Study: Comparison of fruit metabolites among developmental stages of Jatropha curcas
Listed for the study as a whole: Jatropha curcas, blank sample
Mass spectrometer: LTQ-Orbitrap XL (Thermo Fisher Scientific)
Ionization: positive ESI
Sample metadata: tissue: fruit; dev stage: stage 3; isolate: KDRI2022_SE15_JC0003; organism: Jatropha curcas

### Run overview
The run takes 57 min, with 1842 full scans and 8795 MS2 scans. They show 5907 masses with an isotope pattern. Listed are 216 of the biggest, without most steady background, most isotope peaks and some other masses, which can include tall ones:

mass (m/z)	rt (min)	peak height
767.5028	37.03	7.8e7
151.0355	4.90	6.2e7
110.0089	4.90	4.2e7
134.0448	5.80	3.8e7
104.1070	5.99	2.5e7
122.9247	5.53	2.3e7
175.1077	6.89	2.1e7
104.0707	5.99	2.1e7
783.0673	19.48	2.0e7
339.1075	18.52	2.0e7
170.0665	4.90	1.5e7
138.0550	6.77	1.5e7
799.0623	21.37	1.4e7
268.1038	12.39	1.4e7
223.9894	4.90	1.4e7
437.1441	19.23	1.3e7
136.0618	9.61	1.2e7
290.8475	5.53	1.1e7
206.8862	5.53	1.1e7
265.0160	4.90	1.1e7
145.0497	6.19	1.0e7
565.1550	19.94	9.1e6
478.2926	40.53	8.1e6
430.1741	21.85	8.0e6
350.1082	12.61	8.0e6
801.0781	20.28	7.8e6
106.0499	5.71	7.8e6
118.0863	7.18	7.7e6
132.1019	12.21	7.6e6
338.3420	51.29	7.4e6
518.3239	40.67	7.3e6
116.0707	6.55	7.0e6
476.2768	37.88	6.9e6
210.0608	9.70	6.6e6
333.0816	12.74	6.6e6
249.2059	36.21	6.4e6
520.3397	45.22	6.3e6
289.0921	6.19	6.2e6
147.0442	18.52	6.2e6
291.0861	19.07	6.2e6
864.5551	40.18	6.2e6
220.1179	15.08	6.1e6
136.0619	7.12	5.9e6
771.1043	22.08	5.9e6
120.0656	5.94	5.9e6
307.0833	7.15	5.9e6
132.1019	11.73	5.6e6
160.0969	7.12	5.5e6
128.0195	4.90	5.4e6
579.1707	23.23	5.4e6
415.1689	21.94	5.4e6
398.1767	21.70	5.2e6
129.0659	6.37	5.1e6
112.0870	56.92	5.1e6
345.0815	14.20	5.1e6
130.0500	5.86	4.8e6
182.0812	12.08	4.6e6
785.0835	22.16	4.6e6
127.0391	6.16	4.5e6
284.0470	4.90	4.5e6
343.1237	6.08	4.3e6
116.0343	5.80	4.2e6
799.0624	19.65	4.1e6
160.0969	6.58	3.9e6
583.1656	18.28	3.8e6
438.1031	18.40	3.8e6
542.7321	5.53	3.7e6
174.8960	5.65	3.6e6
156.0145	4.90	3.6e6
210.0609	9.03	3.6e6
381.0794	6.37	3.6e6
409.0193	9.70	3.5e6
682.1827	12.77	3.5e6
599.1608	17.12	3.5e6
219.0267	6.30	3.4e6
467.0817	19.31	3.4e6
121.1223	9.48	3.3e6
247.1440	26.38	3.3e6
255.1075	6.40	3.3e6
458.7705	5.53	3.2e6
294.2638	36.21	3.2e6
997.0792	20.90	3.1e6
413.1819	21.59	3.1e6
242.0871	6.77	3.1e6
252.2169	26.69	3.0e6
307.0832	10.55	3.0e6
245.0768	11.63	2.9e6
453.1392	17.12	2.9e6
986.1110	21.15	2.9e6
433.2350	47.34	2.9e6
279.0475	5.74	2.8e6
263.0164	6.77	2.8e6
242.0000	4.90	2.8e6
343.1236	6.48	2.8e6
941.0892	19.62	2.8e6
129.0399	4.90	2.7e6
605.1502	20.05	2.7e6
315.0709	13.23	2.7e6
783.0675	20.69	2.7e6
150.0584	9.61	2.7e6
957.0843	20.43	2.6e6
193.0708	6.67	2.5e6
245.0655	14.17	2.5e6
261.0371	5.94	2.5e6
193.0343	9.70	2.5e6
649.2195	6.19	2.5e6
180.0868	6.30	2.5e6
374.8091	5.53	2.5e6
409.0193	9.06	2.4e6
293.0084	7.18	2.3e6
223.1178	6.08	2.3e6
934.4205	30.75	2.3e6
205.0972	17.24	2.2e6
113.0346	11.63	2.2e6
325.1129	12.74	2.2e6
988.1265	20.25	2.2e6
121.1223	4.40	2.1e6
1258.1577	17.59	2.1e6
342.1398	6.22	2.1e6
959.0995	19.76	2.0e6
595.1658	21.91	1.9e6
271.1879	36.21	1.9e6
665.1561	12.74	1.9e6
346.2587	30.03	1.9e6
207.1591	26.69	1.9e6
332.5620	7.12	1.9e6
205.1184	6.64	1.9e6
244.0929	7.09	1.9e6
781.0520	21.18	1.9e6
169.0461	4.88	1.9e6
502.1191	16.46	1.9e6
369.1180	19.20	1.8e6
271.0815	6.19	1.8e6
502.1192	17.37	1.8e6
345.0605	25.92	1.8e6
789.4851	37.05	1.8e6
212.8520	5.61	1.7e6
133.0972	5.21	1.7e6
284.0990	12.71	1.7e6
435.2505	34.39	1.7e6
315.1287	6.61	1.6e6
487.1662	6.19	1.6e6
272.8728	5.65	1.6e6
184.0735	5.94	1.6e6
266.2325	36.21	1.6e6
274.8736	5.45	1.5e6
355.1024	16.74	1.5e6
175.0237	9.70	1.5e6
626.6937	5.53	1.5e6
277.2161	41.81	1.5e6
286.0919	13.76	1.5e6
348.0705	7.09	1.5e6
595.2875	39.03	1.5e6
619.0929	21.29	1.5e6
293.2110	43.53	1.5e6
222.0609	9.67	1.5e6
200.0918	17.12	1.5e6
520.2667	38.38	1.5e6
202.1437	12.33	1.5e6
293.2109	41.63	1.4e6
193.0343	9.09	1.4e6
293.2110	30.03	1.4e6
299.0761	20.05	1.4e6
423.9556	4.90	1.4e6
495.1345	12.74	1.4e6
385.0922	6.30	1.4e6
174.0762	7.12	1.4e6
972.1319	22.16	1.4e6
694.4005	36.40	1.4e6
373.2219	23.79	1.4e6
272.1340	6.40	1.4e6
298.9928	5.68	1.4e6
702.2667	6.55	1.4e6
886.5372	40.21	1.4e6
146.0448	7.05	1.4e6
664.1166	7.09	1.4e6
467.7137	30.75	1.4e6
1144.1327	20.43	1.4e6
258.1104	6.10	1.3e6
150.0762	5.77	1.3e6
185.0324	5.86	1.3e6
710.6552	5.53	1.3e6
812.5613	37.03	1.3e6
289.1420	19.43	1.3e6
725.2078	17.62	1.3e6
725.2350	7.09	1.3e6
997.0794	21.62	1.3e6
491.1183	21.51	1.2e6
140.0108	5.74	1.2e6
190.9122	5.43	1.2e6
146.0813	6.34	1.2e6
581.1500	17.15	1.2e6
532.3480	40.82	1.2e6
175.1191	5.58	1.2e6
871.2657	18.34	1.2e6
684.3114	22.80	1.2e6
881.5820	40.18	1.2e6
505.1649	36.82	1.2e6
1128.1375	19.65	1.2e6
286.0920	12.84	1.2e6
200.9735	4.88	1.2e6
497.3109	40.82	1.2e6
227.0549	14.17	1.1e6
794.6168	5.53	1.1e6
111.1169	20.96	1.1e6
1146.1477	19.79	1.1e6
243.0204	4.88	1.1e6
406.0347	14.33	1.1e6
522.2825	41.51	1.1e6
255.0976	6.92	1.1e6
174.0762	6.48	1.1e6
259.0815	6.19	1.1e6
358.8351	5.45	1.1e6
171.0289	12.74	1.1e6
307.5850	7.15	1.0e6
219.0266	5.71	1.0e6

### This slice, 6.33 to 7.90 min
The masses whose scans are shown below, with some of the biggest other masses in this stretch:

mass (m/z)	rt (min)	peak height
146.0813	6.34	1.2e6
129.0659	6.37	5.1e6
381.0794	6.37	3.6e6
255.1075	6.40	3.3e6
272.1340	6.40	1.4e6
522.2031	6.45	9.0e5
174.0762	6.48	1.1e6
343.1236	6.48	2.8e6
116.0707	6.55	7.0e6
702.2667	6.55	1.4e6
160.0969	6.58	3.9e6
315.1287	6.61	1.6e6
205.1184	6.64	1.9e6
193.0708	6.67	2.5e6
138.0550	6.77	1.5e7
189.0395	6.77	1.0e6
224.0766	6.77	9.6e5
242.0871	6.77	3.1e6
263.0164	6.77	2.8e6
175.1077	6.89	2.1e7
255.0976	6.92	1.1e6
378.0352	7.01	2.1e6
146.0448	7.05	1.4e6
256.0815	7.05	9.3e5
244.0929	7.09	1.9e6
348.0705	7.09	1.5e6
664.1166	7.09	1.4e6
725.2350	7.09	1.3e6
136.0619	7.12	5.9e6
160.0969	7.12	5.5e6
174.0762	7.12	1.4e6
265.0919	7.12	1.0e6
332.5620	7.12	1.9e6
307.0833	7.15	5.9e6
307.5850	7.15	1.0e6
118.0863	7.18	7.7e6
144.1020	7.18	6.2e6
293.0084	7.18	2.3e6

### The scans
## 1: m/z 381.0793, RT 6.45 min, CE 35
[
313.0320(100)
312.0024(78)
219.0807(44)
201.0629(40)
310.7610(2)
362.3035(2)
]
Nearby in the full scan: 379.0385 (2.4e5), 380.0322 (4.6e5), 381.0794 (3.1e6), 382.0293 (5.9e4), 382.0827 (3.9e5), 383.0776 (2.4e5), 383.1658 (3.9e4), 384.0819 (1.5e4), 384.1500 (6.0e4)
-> Likely inorganic or metal-containing ion. A better scan would help confirm this. Confidence 0.78.

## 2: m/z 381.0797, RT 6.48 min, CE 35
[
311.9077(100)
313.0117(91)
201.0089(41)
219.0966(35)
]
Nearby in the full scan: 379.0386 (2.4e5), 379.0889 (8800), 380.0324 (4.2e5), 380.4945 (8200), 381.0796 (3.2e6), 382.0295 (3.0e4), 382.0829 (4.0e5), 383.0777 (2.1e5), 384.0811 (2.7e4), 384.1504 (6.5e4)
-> Likely inorganic or metal-containing ion. A better scan would help confirm this. Confidence 0.78.

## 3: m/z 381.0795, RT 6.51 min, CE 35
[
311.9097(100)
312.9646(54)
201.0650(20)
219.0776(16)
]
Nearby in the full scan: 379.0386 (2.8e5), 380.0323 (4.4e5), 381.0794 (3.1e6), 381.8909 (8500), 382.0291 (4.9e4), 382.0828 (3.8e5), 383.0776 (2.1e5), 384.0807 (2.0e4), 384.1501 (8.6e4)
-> Likely inorganic or metal-containing ion. Confidence 0.80.

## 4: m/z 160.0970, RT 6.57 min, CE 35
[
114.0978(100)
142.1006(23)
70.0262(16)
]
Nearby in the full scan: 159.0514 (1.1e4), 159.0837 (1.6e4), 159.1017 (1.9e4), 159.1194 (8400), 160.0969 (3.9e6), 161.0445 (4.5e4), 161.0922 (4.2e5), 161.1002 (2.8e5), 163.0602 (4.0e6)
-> Ion formula probably C7H14NO3+. A better scan would help confirm this. Much of the strong signal is not assigned to this ion.

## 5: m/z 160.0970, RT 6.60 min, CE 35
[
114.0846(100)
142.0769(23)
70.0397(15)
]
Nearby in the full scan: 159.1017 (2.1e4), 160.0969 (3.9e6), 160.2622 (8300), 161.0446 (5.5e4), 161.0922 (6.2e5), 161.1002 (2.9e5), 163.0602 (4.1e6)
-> Ion formula C7H14NO3+; adduct and structure open. A better scan would help confirm this. Much of the strong signal is not assigned to this ion.

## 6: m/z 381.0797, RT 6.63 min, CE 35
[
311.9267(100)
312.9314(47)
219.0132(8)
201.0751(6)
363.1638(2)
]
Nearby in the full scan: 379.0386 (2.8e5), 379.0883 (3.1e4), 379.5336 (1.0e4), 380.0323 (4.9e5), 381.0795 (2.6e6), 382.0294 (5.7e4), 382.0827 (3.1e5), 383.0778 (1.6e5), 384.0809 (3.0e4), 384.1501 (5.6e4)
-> Likely inorganic or metal-containing ion. Confidence 0.65.

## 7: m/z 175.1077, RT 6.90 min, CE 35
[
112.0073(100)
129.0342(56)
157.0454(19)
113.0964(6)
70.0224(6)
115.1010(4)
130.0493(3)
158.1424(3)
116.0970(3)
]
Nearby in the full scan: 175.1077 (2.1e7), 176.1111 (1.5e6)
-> Ion formula probably C7H15N2O3+. A better scan would help confirm this. Much of the strong signal is not assigned to this ion.

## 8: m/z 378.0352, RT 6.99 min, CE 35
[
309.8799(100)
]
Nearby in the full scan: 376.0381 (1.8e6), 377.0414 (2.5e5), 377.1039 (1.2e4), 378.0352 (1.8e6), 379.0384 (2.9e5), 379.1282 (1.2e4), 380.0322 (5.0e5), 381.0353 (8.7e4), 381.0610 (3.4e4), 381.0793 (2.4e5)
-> Likely inorganic or metal-containing ion. A better scan would help confirm this. Confidence 0.78.

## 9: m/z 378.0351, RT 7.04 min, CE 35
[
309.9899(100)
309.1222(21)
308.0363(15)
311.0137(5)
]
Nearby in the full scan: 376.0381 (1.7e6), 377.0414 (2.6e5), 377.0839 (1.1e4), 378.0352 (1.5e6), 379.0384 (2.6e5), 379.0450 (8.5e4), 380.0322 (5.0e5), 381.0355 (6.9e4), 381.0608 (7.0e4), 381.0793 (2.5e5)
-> Likely inorganic or metal-containing ion. A better scan would help confirm this. Confidence 0.78.

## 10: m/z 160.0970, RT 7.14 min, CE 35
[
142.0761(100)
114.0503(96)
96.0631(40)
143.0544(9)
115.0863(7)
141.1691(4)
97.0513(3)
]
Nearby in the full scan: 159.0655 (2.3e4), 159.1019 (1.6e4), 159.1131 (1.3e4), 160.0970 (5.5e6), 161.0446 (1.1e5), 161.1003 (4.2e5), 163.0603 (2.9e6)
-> Ion formula probably C7H14NO3+. A better scan would help confirm this. Much of the strong signal is not assigned to this ion.

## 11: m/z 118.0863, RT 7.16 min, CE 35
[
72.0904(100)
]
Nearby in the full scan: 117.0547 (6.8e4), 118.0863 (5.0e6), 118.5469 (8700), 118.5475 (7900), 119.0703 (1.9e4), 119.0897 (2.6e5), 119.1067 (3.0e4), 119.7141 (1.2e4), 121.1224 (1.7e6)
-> Ion formula probably C5H12NO2+. A better scan would help confirm this. Much of the strong signal is not assigned to this ion.

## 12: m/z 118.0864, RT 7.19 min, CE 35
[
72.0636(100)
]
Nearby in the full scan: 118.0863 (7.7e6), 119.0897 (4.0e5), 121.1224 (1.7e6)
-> Ion formula probably C5H12NO2+. Much of the strong signal is not assigned to this ion.

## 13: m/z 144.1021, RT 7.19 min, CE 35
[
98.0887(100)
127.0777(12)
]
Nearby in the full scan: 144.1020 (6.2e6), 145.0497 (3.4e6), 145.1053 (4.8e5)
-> Ion formula probably C7H14NO2+. Much of the strong signal is not assigned to this ion.

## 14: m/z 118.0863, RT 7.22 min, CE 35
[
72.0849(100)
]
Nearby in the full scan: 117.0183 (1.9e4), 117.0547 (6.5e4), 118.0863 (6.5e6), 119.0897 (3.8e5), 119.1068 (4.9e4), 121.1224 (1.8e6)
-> Ion formula C5H12NO2+; adduct and structure open. A better scan would help confirm this. Much of the strong signal is not assigned to this ion.

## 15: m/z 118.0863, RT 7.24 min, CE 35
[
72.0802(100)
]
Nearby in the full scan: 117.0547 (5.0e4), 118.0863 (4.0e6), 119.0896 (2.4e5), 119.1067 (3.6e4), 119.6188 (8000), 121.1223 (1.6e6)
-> Ion formula C5H12NO2+; adduct and structure open. Confidence 1.00.
Peak formulas, by exact mass:
- 72.0802: C4H10N+ (CH2O2 lost)

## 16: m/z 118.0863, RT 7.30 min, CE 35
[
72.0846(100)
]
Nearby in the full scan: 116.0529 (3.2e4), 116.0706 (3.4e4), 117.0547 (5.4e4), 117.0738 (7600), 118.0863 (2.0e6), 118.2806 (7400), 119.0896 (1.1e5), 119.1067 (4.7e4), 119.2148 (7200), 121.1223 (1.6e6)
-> Ion formula C5H12NO2+; adduct and structure open. A better scan would help confirm this.

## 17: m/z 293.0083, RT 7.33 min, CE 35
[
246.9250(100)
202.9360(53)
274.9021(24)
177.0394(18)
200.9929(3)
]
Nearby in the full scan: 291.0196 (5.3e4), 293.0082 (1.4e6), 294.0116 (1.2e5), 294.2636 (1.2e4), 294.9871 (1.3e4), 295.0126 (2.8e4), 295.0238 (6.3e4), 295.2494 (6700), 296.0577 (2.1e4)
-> Likely inorganic or metal-containing ion. Confidence 0.80.

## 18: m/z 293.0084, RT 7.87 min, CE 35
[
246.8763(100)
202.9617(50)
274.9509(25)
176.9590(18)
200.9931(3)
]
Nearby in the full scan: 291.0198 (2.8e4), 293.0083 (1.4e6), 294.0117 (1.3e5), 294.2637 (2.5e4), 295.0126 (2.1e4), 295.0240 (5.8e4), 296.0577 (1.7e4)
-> Likely inorganic or metal-containing ion. A better scan would help confirm this. Confidence 0.78.

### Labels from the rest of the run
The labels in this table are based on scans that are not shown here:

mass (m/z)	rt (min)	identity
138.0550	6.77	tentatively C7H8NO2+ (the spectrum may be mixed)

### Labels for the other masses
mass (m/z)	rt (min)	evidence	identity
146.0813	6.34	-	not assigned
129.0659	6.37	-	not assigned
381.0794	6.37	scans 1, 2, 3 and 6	probably an inorganic or metal-containing ion
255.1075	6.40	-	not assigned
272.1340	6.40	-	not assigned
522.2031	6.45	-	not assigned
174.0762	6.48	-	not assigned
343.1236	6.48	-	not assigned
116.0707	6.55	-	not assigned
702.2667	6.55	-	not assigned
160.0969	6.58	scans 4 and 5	tentatively C7H14NO3+ (the spectrum may be mixed)
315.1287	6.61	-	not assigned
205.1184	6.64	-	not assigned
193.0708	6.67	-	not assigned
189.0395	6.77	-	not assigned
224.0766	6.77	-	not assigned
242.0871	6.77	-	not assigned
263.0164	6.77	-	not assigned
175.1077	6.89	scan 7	tentatively C7H15N2O3+ (the spectrum may be mixed)
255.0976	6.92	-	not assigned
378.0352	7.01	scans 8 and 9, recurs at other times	probably an inorganic or metal-containing ion (perhaps background, or a peak's tail)
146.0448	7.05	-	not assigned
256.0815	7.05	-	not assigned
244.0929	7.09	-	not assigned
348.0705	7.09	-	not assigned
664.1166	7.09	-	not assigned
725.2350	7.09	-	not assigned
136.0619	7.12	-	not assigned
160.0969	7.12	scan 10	tentatively C7H14NO3+ (the spectrum may be mixed)
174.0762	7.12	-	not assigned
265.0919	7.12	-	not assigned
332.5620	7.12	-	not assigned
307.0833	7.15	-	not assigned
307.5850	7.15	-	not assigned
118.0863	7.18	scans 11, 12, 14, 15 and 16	tentatively C5H12NO2+ (the spectrum may be mixed)
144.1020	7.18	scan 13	tentatively C7H14NO2+ (the spectrum may be mixed)
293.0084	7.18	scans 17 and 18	probably an inorganic or metal-containing ion